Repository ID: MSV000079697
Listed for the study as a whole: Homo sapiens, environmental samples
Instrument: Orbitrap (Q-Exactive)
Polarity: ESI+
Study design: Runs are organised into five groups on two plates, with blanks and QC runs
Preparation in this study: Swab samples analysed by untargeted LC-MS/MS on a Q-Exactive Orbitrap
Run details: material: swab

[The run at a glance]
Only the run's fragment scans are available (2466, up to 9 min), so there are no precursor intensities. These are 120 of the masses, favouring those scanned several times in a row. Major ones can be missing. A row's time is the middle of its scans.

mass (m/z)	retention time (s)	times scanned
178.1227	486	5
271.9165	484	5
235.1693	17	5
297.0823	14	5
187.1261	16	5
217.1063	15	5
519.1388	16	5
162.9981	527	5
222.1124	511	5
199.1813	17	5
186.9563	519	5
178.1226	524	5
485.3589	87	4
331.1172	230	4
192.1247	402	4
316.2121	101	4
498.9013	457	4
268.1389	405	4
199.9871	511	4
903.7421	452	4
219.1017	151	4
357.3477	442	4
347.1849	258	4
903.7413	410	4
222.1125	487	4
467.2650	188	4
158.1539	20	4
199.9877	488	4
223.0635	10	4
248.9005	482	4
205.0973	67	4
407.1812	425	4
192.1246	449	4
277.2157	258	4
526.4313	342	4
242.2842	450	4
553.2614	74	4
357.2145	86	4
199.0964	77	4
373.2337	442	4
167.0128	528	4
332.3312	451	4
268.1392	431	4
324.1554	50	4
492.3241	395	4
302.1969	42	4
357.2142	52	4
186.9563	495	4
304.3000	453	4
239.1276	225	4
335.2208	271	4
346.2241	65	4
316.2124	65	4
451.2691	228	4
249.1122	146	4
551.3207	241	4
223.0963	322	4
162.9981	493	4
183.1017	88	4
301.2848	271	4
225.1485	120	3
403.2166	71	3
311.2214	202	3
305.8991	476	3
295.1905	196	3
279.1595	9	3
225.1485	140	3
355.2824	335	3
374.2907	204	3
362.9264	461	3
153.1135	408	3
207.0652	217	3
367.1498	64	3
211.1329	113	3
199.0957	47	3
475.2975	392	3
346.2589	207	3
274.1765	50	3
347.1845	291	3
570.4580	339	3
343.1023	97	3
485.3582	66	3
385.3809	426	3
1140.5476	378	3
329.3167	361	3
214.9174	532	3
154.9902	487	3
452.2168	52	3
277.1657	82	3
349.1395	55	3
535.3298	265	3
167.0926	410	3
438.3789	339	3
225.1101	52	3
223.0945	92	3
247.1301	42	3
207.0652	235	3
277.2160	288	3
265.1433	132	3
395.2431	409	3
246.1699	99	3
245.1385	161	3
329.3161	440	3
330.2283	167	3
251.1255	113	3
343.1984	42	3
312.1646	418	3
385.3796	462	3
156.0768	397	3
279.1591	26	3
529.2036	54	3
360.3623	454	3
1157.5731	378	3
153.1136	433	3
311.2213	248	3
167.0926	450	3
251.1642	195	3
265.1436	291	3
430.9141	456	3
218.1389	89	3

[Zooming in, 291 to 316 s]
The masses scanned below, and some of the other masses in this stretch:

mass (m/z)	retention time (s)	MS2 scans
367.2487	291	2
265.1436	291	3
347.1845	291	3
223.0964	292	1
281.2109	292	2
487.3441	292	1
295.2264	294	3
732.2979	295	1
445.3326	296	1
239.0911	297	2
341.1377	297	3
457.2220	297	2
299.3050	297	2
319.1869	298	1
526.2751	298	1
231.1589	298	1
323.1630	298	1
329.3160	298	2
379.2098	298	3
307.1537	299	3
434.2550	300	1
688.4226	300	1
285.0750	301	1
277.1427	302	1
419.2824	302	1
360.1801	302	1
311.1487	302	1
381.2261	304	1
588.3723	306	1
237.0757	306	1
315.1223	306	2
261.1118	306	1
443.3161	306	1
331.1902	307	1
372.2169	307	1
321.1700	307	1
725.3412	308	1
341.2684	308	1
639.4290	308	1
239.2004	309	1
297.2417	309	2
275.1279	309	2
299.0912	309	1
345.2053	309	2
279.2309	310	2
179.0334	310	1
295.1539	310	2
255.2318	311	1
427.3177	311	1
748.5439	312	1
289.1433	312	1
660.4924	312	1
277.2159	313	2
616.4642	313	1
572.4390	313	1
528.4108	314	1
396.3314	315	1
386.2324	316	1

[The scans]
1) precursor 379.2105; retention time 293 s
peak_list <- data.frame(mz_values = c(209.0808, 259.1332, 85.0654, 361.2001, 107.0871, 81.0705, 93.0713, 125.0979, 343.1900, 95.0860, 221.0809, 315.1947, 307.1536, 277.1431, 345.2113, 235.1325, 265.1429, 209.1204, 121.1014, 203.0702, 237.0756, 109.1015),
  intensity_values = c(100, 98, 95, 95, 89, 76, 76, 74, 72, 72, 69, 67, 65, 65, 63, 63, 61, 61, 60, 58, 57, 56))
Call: Ion formula probably C21H31O6+. This ion alone may not settle the call. (p = 0.53).
Fragment ions: 361.2001: C21H29O5+ loss of H2O; 343.1900: C21H27O4+ loss of 2 H2O; 315.1947: C20H27O3+ loss of CH2O2 + H2O; 307.1536: C17H23O5+ loss of C4H8O; 277.1431: C16H21O4+ loss of C5H10O2; 265.1429: C15H21O4+ loss of C6H10O2; 259.1332: C16H19O3+ loss of C5H12O3; 237.0756: C12H13O5+ loss of C9H18O; 235.1325: C14H19O3+ loss of C7H12O3; 221.0809: C12H13O4+ loss of C9H18O2; 209.0808: C11H13O4+ loss of C10H18O2; 203.0702: C12H11O3+ loss of C9H20O3; 109.1015: C8H13+; 95.0860: C7H11+; 85.0654: C5H9O+; 81.0705: C6H9+

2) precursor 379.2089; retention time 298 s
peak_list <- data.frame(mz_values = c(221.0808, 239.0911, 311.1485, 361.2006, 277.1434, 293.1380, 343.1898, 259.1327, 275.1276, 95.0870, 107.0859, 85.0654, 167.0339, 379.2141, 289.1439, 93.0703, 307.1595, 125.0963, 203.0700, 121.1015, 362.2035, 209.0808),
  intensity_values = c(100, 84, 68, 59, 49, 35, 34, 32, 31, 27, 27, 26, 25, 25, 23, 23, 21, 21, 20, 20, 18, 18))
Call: Ion formula probably C19H32NaO6+. This ion alone may not settle the call. (p = 0.82).
Fragment ions: 361.2006: C19H30NaO5+ loss of H2O; 277.1434: C16H21O4+; 259.1327: C16H19O3+; 239.0911: C12H15O5+; 209.0808: C11H13O4+; 203.0700: C12H11O3+; 167.0339: C8H7O4+; 107.0859: C8H11+; 93.0703: C7H9+; 85.0654: C5H9O+

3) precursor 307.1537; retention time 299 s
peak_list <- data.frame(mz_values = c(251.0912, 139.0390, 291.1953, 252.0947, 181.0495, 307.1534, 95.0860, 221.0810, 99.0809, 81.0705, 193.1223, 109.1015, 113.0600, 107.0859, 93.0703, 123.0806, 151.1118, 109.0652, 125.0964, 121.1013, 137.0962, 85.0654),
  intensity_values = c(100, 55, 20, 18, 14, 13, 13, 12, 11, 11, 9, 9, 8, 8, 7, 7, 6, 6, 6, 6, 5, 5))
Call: Ion formula probably C17H23O5+. (p = 0.84).
Fragment ions: 307.1534: C17H23O5+ (precursor); 251.0912: C13H15O5+ loss of C4H8; 221.0810: C12H13O4+ loss of C5H10O; 193.1223: C12H17O2+ loss of C5H6O3; 181.0495: C9H9O4+ loss of C8H14O; 151.1118: C10H15O+ loss of C7H8O4; 139.0390: C7H7O3+ loss of C10H16O2; 137.0962: C9H13O+ loss of C8H10O4; 113.0600: C6H9O2+ loss of C11H14O3; 109.1015: C8H13+ loss of C9H10O5; 109.0652: C7H9O+ loss of C10H14O4; 107.0859: C8H11+; 99.0809: C6H11O+; 95.0860: C7H11+; 93.0703: C7H9+; 85.0654: C5H9O+; 81.0705: C6H9+

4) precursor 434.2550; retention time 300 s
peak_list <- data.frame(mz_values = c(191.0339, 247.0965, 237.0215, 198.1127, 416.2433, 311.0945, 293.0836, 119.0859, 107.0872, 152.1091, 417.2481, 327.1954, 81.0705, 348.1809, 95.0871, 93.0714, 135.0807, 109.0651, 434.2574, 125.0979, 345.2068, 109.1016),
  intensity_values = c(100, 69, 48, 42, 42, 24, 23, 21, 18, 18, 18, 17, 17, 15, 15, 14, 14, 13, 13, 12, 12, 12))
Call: Ion formula probably C24H36NO6+. (p = 0.61).
Fragment ions: 434.2574: C24H36NO6+ (precursor); 416.2433: C24H34NO5+ loss of H2O; 348.1809: C19H26NO5+ loss of C5H10O; 345.2068: C21H29O4+ loss of C3H7NO2; 327.1954: C21H27O3+ loss of C3H9NO3; 247.0965: C14H15O4+ loss of C10H21NO2; 198.1127: C10H16NO3+; 191.0339: C10H7O4+; 119.0859: C9H11+; 109.1016: C8H13+; 109.0651: C7H9O+; 81.0705: C6H9+

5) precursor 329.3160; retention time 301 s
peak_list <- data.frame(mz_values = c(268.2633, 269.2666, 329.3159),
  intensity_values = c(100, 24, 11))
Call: Likely N,N-dimethyl-3-(tetradecanoylamino)propan-1-amine oxide, CCCCCCCCCCCCCC(=O)NCCC[N+](C)(C)[O-] or a close isomer (C19H40N2O2, [M+H]+). (p = 0.72).
Fragment ions: 329.3159: C19H41N2O2+ (precursor); 268.2633: C17H34NO+ loss of C2H7NO

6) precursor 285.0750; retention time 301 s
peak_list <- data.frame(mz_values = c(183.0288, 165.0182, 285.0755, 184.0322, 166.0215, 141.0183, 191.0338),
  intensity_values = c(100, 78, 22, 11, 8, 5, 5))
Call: Likely formula C16H12O5 ([M+H]+, ion C16H13O5+). (p = 0.72).
Fragment ions: 285.0755: C16H13O5+ (precursor); 191.0338: C10H7O4+ loss of C6H6O; 183.0288: C8H7O5+ loss of C8H6; 165.0182: C8H5O4+ loss of C8H8O; 141.0183: C6H5O4+ loss of C10H8O

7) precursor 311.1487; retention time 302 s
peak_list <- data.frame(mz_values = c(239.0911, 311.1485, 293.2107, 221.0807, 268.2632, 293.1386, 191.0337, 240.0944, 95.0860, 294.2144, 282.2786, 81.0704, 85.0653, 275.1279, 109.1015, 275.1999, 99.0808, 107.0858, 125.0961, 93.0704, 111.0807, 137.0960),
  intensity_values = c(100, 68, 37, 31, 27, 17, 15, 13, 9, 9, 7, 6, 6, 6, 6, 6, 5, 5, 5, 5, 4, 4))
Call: The ion is C16H23O6+. (p = 0.97).
Fragment ions: 311.1485: C16H23O6+ (precursor); 293.1386: C16H21O5+ loss of H2O; 275.1279: C16H19O4+ loss of 2 H2O; 239.0911: C12H15O5+ loss of C4H8O; 221.0807: C12H13O4+ loss of C4H10O2; 137.0960: C9H13O+ loss of C7H10O5; 111.0807: C7H11O+; 109.1015: C8H13+; 107.0858: C8H11+; 99.0808: C6H11O+; 95.0860: C7H11+; 93.0704: C7H9+; 85.0653: C5H9O+; 81.0704: C6H9+

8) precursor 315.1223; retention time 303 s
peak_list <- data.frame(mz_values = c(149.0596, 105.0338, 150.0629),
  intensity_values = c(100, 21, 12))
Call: Likely Diethylene glycol dibenzoate, O=C(OCCOCCOC(=O)c1ccccc1)c1ccccc1 or a close isomer (C18H18O5, [M+H]+). (p = 0.89).
Fragment ions: 149.0596: C9H9O2+ loss of C9H10O3; 105.0338: C7H5O+
Candidates for C18H18O5 [M+H]+, with the chance of each: 0.42 Diethylene glycol dibenzoate, O=C(OCCOCCOC(=O)c1ccccc1)c1ccccc1; 0.58 other

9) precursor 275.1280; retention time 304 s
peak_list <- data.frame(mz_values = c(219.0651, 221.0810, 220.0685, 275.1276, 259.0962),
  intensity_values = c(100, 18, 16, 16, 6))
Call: Likely formula C16H18O4 ([M+H]+, ion C16H19O4+). (p = 0.90).
Fragment ions: 275.1276: C16H19O4+ (precursor); 259.0962: C15H15O4+ loss of CH4; 221.0810: C12H13O4+ loss of C4H6; 219.0651: C12H11O4+ loss of C4H8

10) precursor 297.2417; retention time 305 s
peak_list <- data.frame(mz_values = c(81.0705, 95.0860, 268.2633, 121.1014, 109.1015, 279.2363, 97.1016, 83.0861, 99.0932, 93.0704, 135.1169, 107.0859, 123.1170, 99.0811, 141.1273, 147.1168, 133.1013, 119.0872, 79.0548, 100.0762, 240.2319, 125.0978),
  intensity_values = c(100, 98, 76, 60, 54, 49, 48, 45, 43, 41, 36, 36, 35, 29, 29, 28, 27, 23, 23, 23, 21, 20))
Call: The ion is C18H33O3+. A better scan would help confirm this. (p = 0.93).
Fragment ions: 147.1168: C11H15+; 141.1273: C9H17O+ loss of C9H16O2; 135.1169: C10H15+ loss of C8H18O3; 123.1170: C9H15+ loss of C9H18O3; 109.1015: C8H13+ loss of C10H20O3; 107.0859: C8H11+ loss of C10H22O3; 99.0811: C6H11O+ loss of C12H22O2; 97.1016: C7H13+; 95.0860: C7H11+; 93.0704: C7H9+; 83.0861: C6H11+; 81.0705: C6H9+; 79.0548: C6H7+

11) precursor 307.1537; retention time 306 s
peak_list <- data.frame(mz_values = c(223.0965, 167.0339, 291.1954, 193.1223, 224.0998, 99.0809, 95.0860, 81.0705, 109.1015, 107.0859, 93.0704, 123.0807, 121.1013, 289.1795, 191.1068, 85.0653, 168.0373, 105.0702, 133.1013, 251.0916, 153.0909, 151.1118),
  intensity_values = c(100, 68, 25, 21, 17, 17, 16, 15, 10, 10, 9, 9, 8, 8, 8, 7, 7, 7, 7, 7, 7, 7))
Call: Ion formula probably C17H23O5+. (p = 0.88).
Fragment ions: 251.0916: C13H15O5+ loss of C4H8; 223.0965: C12H15O4+ loss of C5H8O; 193.1223: C12H17O2+ loss of C5H6O3; 191.1068: C12H15O2+ loss of C5H8O3; 167.0339: C8H7O4+ loss of C9H16O; 153.0909: C9H13O2+ loss of C8H10O3; 151.1118: C10H15O+ loss of C7H8O4; 109.1015: C8H13+ loss of C9H10O5; 107.0859: C8H11+; 105.0702: C8H9+; 99.0809: C6H11O+; 95.0860: C7H11+; 93.0704: C7H9+; 85.0653: C5H9O+; 81.0705: C6H9+

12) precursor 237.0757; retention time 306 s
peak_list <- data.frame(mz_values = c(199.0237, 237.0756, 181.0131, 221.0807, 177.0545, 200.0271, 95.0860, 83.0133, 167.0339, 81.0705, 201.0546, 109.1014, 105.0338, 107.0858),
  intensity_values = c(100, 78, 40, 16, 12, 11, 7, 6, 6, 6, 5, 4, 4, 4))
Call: Ion formula probably C12H13O5+.

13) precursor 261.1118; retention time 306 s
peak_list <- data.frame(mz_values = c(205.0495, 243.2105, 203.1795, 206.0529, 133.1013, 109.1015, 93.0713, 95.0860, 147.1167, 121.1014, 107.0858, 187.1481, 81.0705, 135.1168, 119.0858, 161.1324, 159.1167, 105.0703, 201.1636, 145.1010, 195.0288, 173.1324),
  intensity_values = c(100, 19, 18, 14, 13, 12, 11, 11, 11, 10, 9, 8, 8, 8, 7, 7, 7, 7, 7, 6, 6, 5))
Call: The ion is C15H17O4+. (p = 0.93).
Fragment ions: 205.0495: C11H9O4+ loss of C4H8; 173.1324: C13H17+ loss of C2O4; 161.1324: C12H17+ loss of C3O4; 159.1167: C12H15+ loss of C3H2O4; 147.1167: C11H15+ loss of C4H2O4; 145.1010: C11H13+ loss of C4H4O4; 119.0858: C9H11+ loss of C6H6O4; 109.1015: C8H13+ loss of C7H4O4; 107.0858: C8H11+ loss of C7H6O4; 105.0703: C8H9+ loss of C7H8O4; 95.0860: C7H11+ loss of C8H6O4; 81.0705: C6H9+ loss of C9H8O4

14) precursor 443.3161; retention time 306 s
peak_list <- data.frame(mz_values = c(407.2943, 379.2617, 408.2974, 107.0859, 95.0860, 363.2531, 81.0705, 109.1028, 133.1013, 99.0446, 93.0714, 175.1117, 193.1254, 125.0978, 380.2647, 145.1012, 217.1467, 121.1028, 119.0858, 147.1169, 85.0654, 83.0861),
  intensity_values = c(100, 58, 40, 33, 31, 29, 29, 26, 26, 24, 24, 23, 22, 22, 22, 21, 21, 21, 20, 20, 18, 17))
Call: The ion is C28H43O4+. (p = 0.97).
Fragment ions: 407.2943: C28H39O2+ loss of 2 H2O; 379.2617: C26H35O2+; 363.2531: C22H35O4+ loss of C6H8; 175.1117: C12H15O+; 147.1169: C11H15+; 145.1012: C11H13+; 119.0858: C9H11+; 107.0859: C8H11+; 99.0446: C5H7O2+; 95.0860: C7H11+; 85.0654: C5H9O+; 83.0861: C6H11+; 81.0705: C6H9+

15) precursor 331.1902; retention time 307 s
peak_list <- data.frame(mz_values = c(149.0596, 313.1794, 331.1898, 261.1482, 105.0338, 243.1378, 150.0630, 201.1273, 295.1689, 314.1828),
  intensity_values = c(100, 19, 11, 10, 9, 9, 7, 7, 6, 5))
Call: The ion is C20H27O4+. (p = 0.99).
Fragment ions: 331.1898: C20H27O4+ (precursor); 313.1794: C20H25O3+ loss of H2O; 295.1689: C20H23O2+ loss of 2 H2O; 261.1482: C16H21O3+ loss of C4H6O; 243.1378: C16H19O2+ loss of C4H8O2; 201.1273: C14H17O+ loss of C6H10O3; 149.0596: C9H9O2+ loss of C11H18O2; 105.0338: C7H5O+

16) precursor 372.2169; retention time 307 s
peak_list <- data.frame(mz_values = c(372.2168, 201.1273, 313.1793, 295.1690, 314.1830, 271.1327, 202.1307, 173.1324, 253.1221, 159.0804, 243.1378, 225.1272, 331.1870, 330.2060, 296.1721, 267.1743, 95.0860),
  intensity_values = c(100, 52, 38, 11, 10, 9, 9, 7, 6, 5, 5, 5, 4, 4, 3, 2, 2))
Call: Ion formula probably C22H30NO4+. (p = 0.58).
Fragment ions: 372.2168: C22H30NO4+ (precursor); 330.2060: C20H28NO3+ loss of C2H2O; 313.1793: C20H25O3+ loss of C2H5NO; 295.1690: C20H23O2+ loss of C2H7NO2; 271.1327: C17H19O3+ loss of C5H11NO; 267.1743: C19H23O+ loss of C3H7NO3; 253.1221: C17H17O2+ loss of C5H13NO2; 243.1378: C16H19O2+ loss of C6H11NO2; 225.1272: C16H17O+ loss of C6H13NO3; 201.1273: C14H17O+ loss of C8H13NO3; 173.1324: C13H17+ loss of C9H13NO4; 159.0804: C11H11O+; 95.0860: C7H11+

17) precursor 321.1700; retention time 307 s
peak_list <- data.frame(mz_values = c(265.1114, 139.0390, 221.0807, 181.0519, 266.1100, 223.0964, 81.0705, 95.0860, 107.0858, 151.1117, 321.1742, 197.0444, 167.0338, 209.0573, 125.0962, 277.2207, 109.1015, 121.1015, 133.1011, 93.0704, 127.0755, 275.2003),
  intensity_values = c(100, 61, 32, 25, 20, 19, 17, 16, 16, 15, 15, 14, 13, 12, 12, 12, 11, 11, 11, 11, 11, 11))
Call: Ion formula probably C18H25O5+. (p = 0.59).
Fragment ions: 223.0964: C12H15O4+ loss of C6H10O; 221.0807: C12H13O4+ loss of C6H12O; 197.0444: C9H9O5+ loss of C9H16; 167.0338: C8H7O4+ loss of C10H18O; 151.1117: C10H15O+ loss of C8H10O4; 139.0390: C7H7O3+ loss of C11H18O2; 127.0755: C7H11O2+ loss of C11H14O3; 109.1015: C8H13+; 107.0858: C8H11+; 95.0860: C7H11+; 93.0704: C7H9+; 81.0705: C6H9+

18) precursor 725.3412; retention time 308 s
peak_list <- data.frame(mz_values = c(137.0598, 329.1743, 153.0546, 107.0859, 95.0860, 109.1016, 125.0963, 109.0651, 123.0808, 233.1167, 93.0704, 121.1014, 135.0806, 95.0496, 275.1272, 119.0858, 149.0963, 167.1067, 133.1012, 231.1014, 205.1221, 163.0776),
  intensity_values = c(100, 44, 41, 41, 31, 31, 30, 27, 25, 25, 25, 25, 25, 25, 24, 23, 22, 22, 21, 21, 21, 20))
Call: Small ions: 153.0546 C8H9O3+, 149.0963 C10H13O+, 119.0858 C9H11+, 109.1016 C8H13+, 109.0651 C7H9O+, 107.0859 C8H11+, 95.0860 C7H11+, 95.0496 C6H7O+, 93.0704 C7H9+. Ranked ion formulas (unconfirmed): C33H57O15S+ 0.13; C36H53O15+ 0.13.

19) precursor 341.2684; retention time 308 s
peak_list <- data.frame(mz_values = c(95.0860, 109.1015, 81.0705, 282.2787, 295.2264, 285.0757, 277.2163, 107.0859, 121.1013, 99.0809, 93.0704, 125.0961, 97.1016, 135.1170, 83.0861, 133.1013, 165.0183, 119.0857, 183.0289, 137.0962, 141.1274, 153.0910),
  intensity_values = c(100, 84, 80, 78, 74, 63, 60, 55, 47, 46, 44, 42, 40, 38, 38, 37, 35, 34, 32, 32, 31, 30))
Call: Likely formula C20H36O4 ([M+H]+, ion C20H37O4+). (p = 0.92).
Fragment ions: 295.2264: C18H31O3+ loss of C2H6O; 277.2163: C18H29O2+; 153.0910: C9H13O2+ loss of C11H24O2; 141.1274: C9H17O+; 137.0962: C9H13O+; 135.1170: C10H15+; 119.0857: C9H11+; 109.1015: C8H13+; 107.0859: C8H11+; 99.0809: C6H11O+; 97.1016: C7H13+; 95.0860: C7H11+; 93.0704: C7H9+; 83.0861: C6H11+; 81.0705: C6H9+

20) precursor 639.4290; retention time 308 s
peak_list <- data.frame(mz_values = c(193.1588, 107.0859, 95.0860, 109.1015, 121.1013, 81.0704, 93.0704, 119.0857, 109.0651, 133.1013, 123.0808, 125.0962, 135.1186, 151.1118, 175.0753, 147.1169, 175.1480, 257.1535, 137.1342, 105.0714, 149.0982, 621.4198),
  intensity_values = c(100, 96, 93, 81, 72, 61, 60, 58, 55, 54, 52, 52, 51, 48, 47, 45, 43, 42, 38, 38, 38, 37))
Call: Best formula C39H58O7 as [M+H]+; not identified further.
Fragment ions: 257.1535: C17H21O2+; 193.1588: C13H21O+; 175.1480: C13H19+; 175.0753: C11H11O2+; 151.1118: C10H15O+; 147.1169: C11H15+; 119.0857: C9H11+; 109.1015: C8H13+; 109.0651: C7H9O+; 107.0859: C8H11+; 95.0860: C7H11+; 93.0704: C7H9+; 81.0704: C6H9+

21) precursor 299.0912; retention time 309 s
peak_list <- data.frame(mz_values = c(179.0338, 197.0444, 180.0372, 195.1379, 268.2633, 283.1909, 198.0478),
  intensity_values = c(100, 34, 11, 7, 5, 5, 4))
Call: Ion formula probably C17H15O5+. (p = 0.51).
Fragment ions: 197.0444: C9H9O5+ loss of C8H6; 179.0338: C9H7O4+ loss of C8H8O

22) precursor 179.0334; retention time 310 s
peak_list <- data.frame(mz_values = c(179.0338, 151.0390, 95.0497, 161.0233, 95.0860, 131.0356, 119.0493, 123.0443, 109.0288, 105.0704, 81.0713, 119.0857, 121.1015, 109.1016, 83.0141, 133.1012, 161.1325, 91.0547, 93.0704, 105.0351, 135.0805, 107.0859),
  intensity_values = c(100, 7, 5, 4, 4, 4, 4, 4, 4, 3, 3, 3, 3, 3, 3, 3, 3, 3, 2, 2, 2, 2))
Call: The ion is C9H7O4+.

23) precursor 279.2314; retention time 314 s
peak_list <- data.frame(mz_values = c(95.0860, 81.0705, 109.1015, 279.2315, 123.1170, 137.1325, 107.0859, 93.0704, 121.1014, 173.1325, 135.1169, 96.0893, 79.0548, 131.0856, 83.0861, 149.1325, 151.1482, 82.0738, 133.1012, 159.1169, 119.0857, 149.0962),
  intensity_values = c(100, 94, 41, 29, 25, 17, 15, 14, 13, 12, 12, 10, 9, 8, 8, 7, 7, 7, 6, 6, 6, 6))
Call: The ion is C18H31O2+. (p = 1.00).
Fragment ions: 279.2315: C18H31O2+ (precursor); 151.1482: C11H19+ loss of C7H12O2; 149.1325: C11H17+ loss of C7H14O2; 149.0962: C10H13O+ loss of C8H18O; 137.1325: C10H17+ loss of C8H14O2; 135.1169: C10H15+ loss of C8H16O2; 131.0856: C10H11+; 123.1170: C9H15+ loss of C9H16O2; 119.0857: C9H11+ loss of C9H20O2; 109.1015: C8H13+ loss of C10H18O2; 107.0859: C8H11+ loss of C10H20O2; 95.0860: C7H11+ loss of C11H20O2; 93.0704: C7H9+ loss of C11H22O2; 83.0861: C6H11+ loss of C12H20O2; 81.0705: C6H9+ loss of C12H22O2; 79.0548: C6H7+

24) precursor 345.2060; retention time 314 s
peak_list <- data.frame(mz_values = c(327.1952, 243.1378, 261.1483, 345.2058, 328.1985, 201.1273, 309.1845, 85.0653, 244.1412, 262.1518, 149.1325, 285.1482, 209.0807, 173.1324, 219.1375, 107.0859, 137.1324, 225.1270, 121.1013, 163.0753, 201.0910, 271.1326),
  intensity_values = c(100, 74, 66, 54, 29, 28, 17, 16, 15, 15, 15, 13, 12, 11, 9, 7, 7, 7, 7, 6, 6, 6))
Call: The ion is C21H29O4+. (p = 1.00).
Fragment ions: 345.2058: C21H29O4+ (precursor); 327.1952: C21H27O3+ loss of H2O; 309.1845: C21H25O2+ loss of 2 H2O; 285.1482: C18H21O3+ loss of C3H8O; 271.1326: C17H19O3+ loss of C4H10O; 261.1483: C16H21O3+ loss of C5H8O; 243.1378: C16H19O2+ loss of C5H10O2; 225.1270: C16H17O+ loss of C5H12O3; 219.1375: C14H19O2+ loss of C7H10O2; 209.0807: C11H13O4+ loss of C10H16; 201.1273: C14H17O+ loss of C7H12O3; 201.0910: C13H13O2+ loss of C8H16O2; 173.1324: C13H17+ loss of C8H12O4; 163.0753: C10H11O2+ loss of C11H18O2; 149.1325: C11H17+ loss of C10H12O4; 137.1324: C10H17+; 107.0859: C8H11+; 85.0653: C5H9O+

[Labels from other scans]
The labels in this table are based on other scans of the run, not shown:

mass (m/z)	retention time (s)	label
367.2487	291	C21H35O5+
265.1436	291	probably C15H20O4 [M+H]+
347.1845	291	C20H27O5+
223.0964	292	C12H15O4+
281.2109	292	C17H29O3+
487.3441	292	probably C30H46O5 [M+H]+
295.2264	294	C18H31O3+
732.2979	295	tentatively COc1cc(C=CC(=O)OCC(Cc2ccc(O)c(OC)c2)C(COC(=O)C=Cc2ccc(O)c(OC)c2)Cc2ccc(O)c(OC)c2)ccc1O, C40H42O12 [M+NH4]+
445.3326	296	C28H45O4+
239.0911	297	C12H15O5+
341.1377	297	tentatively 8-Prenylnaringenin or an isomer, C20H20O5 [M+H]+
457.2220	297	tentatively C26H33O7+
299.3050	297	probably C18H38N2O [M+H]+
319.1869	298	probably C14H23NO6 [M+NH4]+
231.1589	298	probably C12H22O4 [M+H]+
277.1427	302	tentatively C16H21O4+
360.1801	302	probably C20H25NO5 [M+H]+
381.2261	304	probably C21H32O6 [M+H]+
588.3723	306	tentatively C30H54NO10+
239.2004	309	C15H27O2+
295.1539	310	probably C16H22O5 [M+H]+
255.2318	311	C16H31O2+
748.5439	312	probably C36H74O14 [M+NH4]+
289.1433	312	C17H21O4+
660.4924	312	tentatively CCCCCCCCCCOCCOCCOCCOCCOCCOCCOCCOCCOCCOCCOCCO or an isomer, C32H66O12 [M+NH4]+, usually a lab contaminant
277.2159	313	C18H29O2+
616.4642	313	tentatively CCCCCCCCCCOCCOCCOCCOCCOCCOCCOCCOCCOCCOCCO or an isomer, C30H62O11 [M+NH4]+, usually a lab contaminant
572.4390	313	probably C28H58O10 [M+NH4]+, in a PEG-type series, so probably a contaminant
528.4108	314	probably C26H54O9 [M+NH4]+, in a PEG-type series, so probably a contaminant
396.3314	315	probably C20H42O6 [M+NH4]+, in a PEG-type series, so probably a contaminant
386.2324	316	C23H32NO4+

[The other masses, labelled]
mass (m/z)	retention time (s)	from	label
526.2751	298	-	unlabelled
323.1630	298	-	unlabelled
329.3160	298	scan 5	likely N,N-dimethyl-3-(tetradecanoylamino)propan-1-amine oxide or an isomer, C19H40N2O2 [M+H]+, usually a lab contaminant
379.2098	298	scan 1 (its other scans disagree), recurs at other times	tentatively C21H31O6+ (perhaps background, or a peak's tail)
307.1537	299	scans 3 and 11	tentatively C17H23O5+
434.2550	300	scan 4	tentatively C24H36NO6+
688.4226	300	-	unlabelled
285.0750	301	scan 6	probably C16H12O5 [M+H]+
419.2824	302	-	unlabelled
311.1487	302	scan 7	C16H23O6+
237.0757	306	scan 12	tentatively C12H13O5+
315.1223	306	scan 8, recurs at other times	likely Diethylene glycol dibenzoate or an isomer, C18H18O5 [M+H]+, usually a lab contaminant (perhaps background, or a peak's tail)
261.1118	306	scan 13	C15H17O4+
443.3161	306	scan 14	C28H43O4+
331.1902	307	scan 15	C20H27O4+
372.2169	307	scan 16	tentatively C22H30NO4+
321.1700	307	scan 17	tentatively C18H25O5+
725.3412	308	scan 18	unlabelled
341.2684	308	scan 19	probably C20H36O4 [M+H]+
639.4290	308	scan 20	probably C39H58O7 [M+H]+
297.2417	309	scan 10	probably C18H33O3+
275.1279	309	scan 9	probably C16H18O4 [M+H]+
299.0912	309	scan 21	tentatively C17H15O5+
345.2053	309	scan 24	C21H29O4+
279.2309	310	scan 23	C18H31O2+
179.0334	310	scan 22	probably C9H7O4+
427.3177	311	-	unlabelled